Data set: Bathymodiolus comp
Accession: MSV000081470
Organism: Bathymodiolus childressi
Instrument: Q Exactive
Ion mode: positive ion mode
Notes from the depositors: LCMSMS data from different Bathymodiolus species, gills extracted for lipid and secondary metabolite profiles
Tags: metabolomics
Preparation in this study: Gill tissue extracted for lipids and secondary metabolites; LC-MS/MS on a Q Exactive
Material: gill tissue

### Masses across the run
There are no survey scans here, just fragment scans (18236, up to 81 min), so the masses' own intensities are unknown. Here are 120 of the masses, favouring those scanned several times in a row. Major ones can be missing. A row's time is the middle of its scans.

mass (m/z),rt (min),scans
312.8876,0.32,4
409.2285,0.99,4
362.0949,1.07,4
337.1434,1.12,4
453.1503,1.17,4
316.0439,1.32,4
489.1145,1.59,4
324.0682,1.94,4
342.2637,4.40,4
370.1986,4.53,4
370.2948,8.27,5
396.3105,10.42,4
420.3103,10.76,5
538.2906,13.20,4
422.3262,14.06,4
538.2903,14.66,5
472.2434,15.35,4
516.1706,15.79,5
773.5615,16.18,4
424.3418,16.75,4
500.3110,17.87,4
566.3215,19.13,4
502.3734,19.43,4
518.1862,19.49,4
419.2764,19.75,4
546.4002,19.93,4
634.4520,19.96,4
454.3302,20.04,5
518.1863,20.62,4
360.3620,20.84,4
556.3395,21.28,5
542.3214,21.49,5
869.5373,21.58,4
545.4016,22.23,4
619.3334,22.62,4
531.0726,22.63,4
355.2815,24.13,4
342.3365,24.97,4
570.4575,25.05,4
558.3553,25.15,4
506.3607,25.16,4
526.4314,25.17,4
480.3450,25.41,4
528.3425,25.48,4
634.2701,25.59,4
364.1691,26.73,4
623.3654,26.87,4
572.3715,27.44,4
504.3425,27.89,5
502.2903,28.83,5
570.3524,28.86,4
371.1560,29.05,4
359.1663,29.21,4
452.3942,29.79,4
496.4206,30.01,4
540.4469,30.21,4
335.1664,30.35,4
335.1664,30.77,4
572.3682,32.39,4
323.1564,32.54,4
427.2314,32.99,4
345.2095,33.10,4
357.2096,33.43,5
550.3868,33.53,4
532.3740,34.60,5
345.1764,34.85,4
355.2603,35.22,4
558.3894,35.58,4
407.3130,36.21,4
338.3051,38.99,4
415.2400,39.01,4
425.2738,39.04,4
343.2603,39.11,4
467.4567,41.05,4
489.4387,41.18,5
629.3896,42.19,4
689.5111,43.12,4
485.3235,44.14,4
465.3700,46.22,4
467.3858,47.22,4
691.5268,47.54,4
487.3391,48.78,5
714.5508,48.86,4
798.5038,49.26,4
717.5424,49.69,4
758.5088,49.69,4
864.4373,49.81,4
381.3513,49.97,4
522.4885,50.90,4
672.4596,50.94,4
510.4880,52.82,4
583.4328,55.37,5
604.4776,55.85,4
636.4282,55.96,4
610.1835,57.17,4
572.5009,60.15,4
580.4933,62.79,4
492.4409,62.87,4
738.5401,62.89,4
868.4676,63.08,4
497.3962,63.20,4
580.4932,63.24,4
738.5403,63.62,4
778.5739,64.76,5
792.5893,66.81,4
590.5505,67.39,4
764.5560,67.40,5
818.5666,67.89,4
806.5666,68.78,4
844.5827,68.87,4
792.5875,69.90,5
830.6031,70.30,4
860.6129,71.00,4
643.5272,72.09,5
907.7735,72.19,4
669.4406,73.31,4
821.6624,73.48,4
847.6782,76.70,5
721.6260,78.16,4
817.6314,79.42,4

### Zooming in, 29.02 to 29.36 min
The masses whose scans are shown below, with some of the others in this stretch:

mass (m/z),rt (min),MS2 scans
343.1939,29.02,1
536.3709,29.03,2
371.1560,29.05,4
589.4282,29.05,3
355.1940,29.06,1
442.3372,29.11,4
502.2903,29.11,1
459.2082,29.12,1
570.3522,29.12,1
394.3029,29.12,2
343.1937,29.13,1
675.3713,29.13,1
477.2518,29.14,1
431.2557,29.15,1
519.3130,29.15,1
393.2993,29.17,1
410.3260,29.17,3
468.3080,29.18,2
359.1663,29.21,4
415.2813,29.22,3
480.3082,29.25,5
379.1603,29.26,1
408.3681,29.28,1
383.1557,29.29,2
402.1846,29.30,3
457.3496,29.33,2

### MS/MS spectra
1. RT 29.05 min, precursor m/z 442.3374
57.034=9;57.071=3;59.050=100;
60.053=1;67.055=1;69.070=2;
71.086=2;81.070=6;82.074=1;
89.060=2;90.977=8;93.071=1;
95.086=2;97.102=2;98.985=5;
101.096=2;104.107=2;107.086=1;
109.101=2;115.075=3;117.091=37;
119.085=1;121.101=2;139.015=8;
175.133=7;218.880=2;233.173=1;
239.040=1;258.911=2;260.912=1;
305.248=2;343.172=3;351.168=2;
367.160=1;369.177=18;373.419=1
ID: [M+NH4]+ of C21H44O8: PPG (7), CC(O)COC(C)COC(C)COC(C)COC(C)COC(C)COC(C)CO, or an isomer much like it.
Structure candidates for C21H44O8 [M+NH4]+, most likely first:
  PPG (7), CC(O)COC(C)COC(C)COC(C)COC(C)COC(C)COC(C)CO: 33%
  CC(O)COCC(C)OCC(C)OCC(C)OCC(C)OCC(C)OCC(C)O: 6%
  something else: 61%
Peak formulas, by exact mass:
  m/z 175.133 C9H19O3+
  m/z 117.091 C6H13O2+
  m/z 81.070 C6H9+
  m/z 59.050 C3H7O+
  m/z 57.034 C3H5O+

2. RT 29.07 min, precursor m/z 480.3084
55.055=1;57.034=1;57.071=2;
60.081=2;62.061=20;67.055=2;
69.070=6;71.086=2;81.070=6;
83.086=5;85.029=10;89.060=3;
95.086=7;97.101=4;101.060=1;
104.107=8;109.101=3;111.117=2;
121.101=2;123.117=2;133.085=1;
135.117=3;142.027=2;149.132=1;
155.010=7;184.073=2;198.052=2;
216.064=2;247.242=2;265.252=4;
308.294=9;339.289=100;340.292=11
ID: Lipid: LPE 18:1 (C23H46NO7P, [M+H]+).
Peak formulas, by exact mass:
  m/z 155.010 C3H8O5P+
  m/z 95.086 C7H11+
  m/z 85.029 C4H5O2+
  m/z 83.086 C6H11+
  m/z 81.070 C6H9+
  m/z 69.070 C5H9+
  m/z 62.061 C2H8NO+

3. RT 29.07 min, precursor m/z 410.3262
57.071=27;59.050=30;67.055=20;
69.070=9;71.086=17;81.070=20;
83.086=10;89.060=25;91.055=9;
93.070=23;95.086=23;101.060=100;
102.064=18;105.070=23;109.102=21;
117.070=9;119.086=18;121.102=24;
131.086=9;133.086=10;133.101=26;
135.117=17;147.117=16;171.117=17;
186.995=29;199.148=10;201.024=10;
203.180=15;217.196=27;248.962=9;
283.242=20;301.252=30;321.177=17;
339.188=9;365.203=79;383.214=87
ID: C24H44NO4+; most likely C24H40O4 as [M+NH4]+. No structure assigned.
Peak formulas, by exact mass:
  m/z 283.242 C21H31+
  m/z 217.196 C16H25+
  m/z 203.180 C15H23+
  m/z 199.148 C15H19+
  m/z 171.117 C13H15+
  m/z 147.117 C11H15+
  m/z 135.117 C10H15+
  m/z 133.101 C10H13+
  m/z 131.086 C10H11+
  m/z 121.102 C9H13+
  m/z 119.086 C9H11+
  m/z 117.070 C9H9+
  m/z 109.102 C8H13+
  m/z 105.070 C8H9+
  m/z 101.060 C5H9O2+
  m/z 95.086 C7H11+
  m/z 93.070 C7H9+
  m/z 91.055 C7H7+
  m/z 83.086 C6H11+
  m/z 81.070 C6H9+
  m/z 71.086 C5H11+
  m/z 69.070 C5H9+
  m/z 67.055 C5H7+
  m/z 59.050 C3H7O+
  m/z 57.071 C4H9+

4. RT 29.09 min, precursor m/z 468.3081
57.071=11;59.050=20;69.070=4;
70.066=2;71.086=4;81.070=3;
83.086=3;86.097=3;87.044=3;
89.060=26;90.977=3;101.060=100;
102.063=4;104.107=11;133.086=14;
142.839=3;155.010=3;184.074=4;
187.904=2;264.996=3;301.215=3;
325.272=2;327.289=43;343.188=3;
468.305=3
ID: Lipid: LPE 17:0 (C22H46NO7P, [M+H]+).
Peak formulas, by exact mass:
  m/z 468.305 C22H47NO7P+ precursor
  m/z 133.086 C6H13O3+
  m/z 101.060 C5H9O2+
  m/z 89.060 C4H9O2+
  m/z 69.070 C5H9+
  m/z 59.050 C3H7O+
  m/z 57.071 C4H9+

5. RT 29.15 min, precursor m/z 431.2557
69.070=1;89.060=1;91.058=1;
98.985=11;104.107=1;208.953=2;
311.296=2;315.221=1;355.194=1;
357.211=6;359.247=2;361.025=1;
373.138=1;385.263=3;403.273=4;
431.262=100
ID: Comes out with scan 3, and the two masses fit one molecule, C24H40O4, as [M+NH4]+ there and [M+K]+ here. From this scan alone: Low-mass fragments fit 104.107 C5H14NO+, 89.060 C4H9O2+, 69.070 C5H9+. No confident formula. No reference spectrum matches.

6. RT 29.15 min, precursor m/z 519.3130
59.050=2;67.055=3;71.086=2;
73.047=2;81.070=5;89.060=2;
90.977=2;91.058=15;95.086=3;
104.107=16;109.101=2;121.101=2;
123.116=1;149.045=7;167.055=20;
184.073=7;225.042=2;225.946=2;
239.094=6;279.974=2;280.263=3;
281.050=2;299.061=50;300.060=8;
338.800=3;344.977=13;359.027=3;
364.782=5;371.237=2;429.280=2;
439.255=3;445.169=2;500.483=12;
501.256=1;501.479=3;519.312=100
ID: Likely siloxane background ion. This scan alone may not settle the call.

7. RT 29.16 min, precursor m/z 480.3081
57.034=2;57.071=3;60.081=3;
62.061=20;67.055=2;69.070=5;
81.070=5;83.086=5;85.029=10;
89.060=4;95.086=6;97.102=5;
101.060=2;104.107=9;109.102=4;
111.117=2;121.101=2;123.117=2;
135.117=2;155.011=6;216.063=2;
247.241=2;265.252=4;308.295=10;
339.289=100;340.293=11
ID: Level 3: LPE 18:1 | C23H46NO7P | [M+H]+. Double-bond position and branching are not determined.
Peak formulas, by exact mass:
  m/z 155.011 C3H8O5P+
  m/z 97.102 C7H13+
  m/z 95.086 C7H11+
  m/z 85.029 C4H5O2+
  m/z 83.086 C6H11+
  m/z 81.070 C6H9+
  m/z 69.070 C5H9+
  m/z 62.061 C2H8NO+

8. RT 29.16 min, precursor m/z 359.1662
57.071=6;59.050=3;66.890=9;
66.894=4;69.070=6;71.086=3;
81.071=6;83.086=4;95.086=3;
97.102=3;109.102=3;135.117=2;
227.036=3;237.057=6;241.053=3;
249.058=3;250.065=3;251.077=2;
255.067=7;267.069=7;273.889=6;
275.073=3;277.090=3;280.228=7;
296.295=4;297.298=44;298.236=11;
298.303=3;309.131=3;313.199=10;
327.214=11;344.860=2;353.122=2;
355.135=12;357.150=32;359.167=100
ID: Low-mass fragments fit 109.102 C8H13+, 97.102 C7H13+, 95.086 C7H11+, 83.086 C6H11+, 81.071 C6H9+, 69.070 C5H9+. No confident formula. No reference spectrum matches.

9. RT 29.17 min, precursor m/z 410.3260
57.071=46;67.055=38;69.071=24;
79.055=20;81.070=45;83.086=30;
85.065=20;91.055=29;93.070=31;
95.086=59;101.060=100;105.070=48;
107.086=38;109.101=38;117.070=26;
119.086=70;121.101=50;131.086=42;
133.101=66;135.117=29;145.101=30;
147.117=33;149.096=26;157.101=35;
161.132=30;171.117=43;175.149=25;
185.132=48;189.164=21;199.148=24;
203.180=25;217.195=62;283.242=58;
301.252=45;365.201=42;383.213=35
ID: C24H44NO4+; most likely C24H40O4 as [M+NH4]+. No structure assigned.
Peak formulas, by exact mass:
  m/z 283.242 C21H31+
  m/z 203.180 C15H23+
  m/z 199.148 C15H19+
  m/z 189.164 C14H21+
  m/z 185.132 C14H17+
  m/z 175.149 C13H19+
  m/z 171.117 C13H15+
  m/z 161.132 C12H17+
  m/z 157.101 C12H13+
  m/z 149.096 C10H13O+
  m/z 147.117 C11H15+
  m/z 145.101 C11H13+
  m/z 135.117 C10H15+
  m/z 133.101 C10H13+
  m/z 131.086 C10H11+
  m/z 121.101 C9H13+
  m/z 119.086 C9H11+
  m/z 117.070 C9H9+
  m/z 109.101 C8H13+
  m/z 107.086 C8H11+
  m/z 105.070 C8H9+
  m/z 101.060 C5H9O2+
  m/z 95.086 C7H11+
  m/z 93.070 C7H9+
  m/z 91.055 C7H7+
  m/z 85.065 C5H9O+
  m/z 83.086 C6H11+
  m/z 81.070 C6H9+
  m/z 79.055 C6H7+
  m/z 69.071 C5H9+
  m/z 67.055 C5H7+
  m/z 57.071 C4H9+

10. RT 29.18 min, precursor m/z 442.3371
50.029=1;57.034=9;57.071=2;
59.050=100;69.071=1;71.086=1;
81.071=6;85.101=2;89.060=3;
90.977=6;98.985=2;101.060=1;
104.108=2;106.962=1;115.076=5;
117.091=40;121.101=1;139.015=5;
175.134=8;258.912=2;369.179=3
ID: [M+NH4]+ of C21H44O8: PPG (7), CC(O)COC(C)COC(C)COC(C)COC(C)COC(C)COC(C)CO, or an isomer much like it.
Structure candidates for C21H44O8 [M+NH4]+, most likely first:
  PPG (7), CC(O)COC(C)COC(C)COC(C)COC(C)COC(C)COC(C)CO: 34%
  CC(O)COCC(C)OCC(C)OCC(C)OCC(C)OCC(C)OCC(C)O: 6%
  something else: 60%
Peak formulas, by exact mass:
  m/z 175.134 C9H19O3+
  m/z 117.091 C6H13O2+
  m/z 115.076 C6H11O2+
  m/z 81.071 C6H9+
  m/z 59.050 C3H7O+
  m/z 57.034 C3H5O+

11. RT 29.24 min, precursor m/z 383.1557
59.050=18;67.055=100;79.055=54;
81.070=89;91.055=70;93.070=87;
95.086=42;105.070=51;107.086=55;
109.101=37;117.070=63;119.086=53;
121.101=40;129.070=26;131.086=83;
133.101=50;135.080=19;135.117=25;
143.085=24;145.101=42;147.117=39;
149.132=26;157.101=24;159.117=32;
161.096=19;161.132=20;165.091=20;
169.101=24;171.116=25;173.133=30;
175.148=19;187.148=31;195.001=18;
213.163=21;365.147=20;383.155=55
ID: Neutral losses: H2O to 365.147, C12H20O10 to 59.050. Low-mass fragments fit 173.133 C13H17+, 161.132 C12H17+, 159.117 C12H15+, 157.101 C12H13+, 149.132 C11H17+, 147.117 C11H15+, 135.117 C10H15+, 135.080 C9H11O+, 133.101 C10H13+, 131.086 C10H11+, 129.070 C10H9+, 121.101 C9H13+, 119.086 C9H11+, 117.070 C9H9+, 109.101 C8H13+, 107.086 C8H11+, 105.070 C8H9+, 95.086 C7H11+, 93.070 C7H9+, 91.055 C7H7+, 81.070 C6H9+, 79.055 C6H7+, 67.055 C5H7+, 59.050 C3H7O+. Possible markers: 91.055 (benzyl or tropylium). Formula candidates: C15H27O11+, score 0.45; C27H24Cl+, score 0.20; C16H23N4O7+, score 0.18. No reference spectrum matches.

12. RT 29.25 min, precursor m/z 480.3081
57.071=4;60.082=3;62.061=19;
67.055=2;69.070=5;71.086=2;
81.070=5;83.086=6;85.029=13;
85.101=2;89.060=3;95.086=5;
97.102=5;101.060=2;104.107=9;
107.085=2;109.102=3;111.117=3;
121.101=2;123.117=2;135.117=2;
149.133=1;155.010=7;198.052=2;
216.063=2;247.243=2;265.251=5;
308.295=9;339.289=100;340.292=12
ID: [M+H]+ of LPE 18:1, C23H46NO7P (rule-based lipid annotation).
Peak formulas, by exact mass:
  m/z 308.295 C20H38NO+
  m/z 155.010 C3H8O5P+
  m/z 97.102 C7H13+
  m/z 95.086 C7H11+
  m/z 85.029 C4H5O2+
  m/z 83.086 C6H11+
  m/z 81.070 C6H9+
  m/z 69.070 C5H9+
  m/z 62.061 C2H8NO+

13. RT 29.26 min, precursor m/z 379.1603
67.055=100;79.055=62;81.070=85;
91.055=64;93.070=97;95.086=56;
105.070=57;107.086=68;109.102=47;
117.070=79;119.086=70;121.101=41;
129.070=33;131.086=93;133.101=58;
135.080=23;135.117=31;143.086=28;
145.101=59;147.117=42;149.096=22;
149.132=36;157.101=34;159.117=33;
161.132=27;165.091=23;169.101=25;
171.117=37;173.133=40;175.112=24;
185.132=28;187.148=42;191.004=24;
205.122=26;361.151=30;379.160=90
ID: The ion is best explained as C16H27O10+.
Peak formulas, by exact mass:
  m/z 379.160 C16H27O10+ precursor
  m/z 361.151 C16H25O9+ (H2O lost)
  m/z 205.122 C13H17O2+
  m/z 187.148 C14H19+
  m/z 175.112 C12H15O+
  m/z 173.133 C13H17+
  m/z 171.117 C13H15+
  m/z 169.101 C13H13+
  m/z 165.091 C10H13O2+
  m/z 161.132 C12H17+
  m/z 159.117 C12H15+
  m/z 157.101 C12H13+
  m/z 149.132 C11H17+
  m/z 149.096 C10H13O+
  m/z 147.117 C11H15+
  m/z 145.101 C11H13+
  m/z 143.086 C11H11+
  m/z 135.117 C10H15+
  m/z 135.080 C9H11O+
  m/z 133.101 C10H13+
  m/z 131.086 C10H11+
  m/z 129.070 C10H9+
  m/z 121.101 C9H13+
  m/z 119.086 C9H11+
  m/z 117.070 C9H9+
  m/z 109.102 C8H13+
  m/z 107.086 C8H11+
  m/z 105.070 C8H9+
  m/z 95.086 C7H11+
  m/z 93.070 C7H9+
  m/z 91.055 C7H7+
  m/z 81.070 C6H9+
  m/z 79.055 C6H7+
  m/z 67.055 C5H7+

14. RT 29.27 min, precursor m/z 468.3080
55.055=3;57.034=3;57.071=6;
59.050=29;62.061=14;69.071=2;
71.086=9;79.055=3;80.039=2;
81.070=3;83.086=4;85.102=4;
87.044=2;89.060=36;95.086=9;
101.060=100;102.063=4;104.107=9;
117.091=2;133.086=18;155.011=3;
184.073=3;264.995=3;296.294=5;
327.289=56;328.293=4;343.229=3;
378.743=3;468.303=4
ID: [M+H]+ of LPE 17:0, C22H46NO7P (rule-based lipid annotation).
Peak formulas, by exact mass:
  m/z 133.086 C6H13O3+
  m/z 101.060 C5H9O2+
  m/z 95.086 C7H11+
  m/z 89.060 C4H9O2+
  m/z 85.102 C6H13+
  m/z 83.086 C6H11+
  m/z 71.086 C5H11+
  m/z 62.061 C2H8NO+
  m/z 59.050 C3H7O+
  m/z 57.071 C4H9+

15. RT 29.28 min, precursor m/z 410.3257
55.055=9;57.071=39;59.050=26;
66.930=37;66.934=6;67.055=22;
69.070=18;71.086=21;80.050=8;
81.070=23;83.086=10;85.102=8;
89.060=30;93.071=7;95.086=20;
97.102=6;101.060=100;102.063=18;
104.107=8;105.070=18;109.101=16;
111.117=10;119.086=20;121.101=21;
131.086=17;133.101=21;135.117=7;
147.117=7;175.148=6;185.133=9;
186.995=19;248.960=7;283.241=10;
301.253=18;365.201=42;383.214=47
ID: C24H44NO4+; most likely C24H40O4 as [M+NH4]+. No structure assigned.
Peak formulas, by exact mass:
  m/z 301.253 C21H33O+
  m/z 185.133 C14H17+
  m/z 175.148 C13H19+
  m/z 147.117 C11H15+
  m/z 135.117 C10H15+
  m/z 133.101 C10H13+
  m/z 131.086 C10H11+
  m/z 121.101 C9H13+
  m/z 119.086 C9H11+
  m/z 111.117 C8H15+
  m/z 109.101 C8H13+
  m/z 105.070 C8H9+
  m/z 101.060 C5H9O2+
  m/z 97.102 C7H13+
  m/z 95.086 C7H11+
  m/z 93.071 C7H9+
  m/z 85.102 C6H13+
  m/z 83.086 C6H11+
  m/z 81.070 C6H9+
  m/z 71.086 C5H11+
  m/z 69.070 C5H9+
  m/z 67.055 C5H7+
  m/z 59.050 C3H7O+
  m/z 57.071 C4H9+
  m/z 55.055 C4H7+

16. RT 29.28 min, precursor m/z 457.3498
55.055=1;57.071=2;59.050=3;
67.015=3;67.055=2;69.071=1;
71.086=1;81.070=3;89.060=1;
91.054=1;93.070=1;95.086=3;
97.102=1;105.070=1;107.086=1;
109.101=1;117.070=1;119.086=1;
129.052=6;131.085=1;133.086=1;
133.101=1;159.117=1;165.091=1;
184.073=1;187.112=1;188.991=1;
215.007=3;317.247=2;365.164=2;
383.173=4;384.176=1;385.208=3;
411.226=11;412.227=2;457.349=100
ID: Low-mass fragments fit 159.117 C12H15+, 133.101 C10H13+, 131.085 C10H11+, 119.086 C9H11+, 109.101 C8H13+, 107.086 C8H11+, 105.070 C8H9+, 97.102 C7H13+, 95.086 C7H11+, 93.070 C7H9+, 91.054 C7H7+, 89.060 C4H9O2+, 81.070 C6H9+, 71.086 C5H11+, 69.071 C5H9+, 59.050 C3H7O+, 57.071 C4H9+. No confident formula. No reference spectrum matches.

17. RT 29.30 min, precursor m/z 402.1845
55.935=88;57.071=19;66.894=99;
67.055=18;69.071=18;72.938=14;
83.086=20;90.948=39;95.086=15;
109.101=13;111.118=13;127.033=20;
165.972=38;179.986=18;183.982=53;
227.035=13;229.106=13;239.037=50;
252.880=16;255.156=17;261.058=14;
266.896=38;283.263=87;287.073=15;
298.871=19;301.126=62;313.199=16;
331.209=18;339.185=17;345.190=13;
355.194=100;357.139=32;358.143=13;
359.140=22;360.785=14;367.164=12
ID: Low-mass fragments fit 111.118 C8H15+, 109.101 C8H13+, 95.086 C7H11+, 83.086 C6H11+, 69.071 C5H9+. No confident formula. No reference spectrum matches.

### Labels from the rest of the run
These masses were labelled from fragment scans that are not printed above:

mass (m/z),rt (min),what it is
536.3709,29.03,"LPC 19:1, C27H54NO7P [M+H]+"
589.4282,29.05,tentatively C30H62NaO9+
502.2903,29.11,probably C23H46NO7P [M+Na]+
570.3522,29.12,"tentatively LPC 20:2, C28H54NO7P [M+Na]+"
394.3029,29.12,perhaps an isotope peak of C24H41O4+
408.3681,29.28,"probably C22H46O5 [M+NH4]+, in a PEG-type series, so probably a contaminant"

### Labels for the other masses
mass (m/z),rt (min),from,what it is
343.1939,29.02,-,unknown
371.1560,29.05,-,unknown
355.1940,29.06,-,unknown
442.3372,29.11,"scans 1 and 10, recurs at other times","PPG (7) or an isomer, C21H44O8 [M+NH4]+, usually a lab contaminant (perhaps background, or a peak's tail)"
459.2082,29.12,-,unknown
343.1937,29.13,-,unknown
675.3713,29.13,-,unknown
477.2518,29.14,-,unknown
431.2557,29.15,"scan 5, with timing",probably [M+K]+ of the molecule that gives 410.3260 (C24H40O4)
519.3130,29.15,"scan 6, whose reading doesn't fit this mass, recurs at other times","unknown (perhaps background, or a peak's tail)"
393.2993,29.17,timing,probably [M+H]+ of the molecule that gives 410.3260 (C24H40O4)
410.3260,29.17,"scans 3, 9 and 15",probably C24H40O4 [M+NH4]+
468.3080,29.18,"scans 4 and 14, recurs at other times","LPE 17:0, C22H46NO7P [M+H]+ (perhaps background, or a peak's tail)"
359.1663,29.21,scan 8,unknown
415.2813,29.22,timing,probably [M+Na]+ of the molecule that gives 410.3260 (C24H40O4)
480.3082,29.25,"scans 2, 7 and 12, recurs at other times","LPE 18:1, C23H46NO7P [M+H]+ (perhaps background, or a peak's tail)"
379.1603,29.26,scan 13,C16H27O10+
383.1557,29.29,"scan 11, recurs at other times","unknown (perhaps background, or a peak's tail)"
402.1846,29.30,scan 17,unknown
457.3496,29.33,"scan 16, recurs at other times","unknown (perhaps background, or a peak's tail)"

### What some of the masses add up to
- At 29.17 min, 4 masses probably come from one molecule, C24H40O4: 410.3260 [M+NH4]+, 393.2993 [M+H]+, 415.2813 [M+Na]+ and 431.2557 [M+K]+.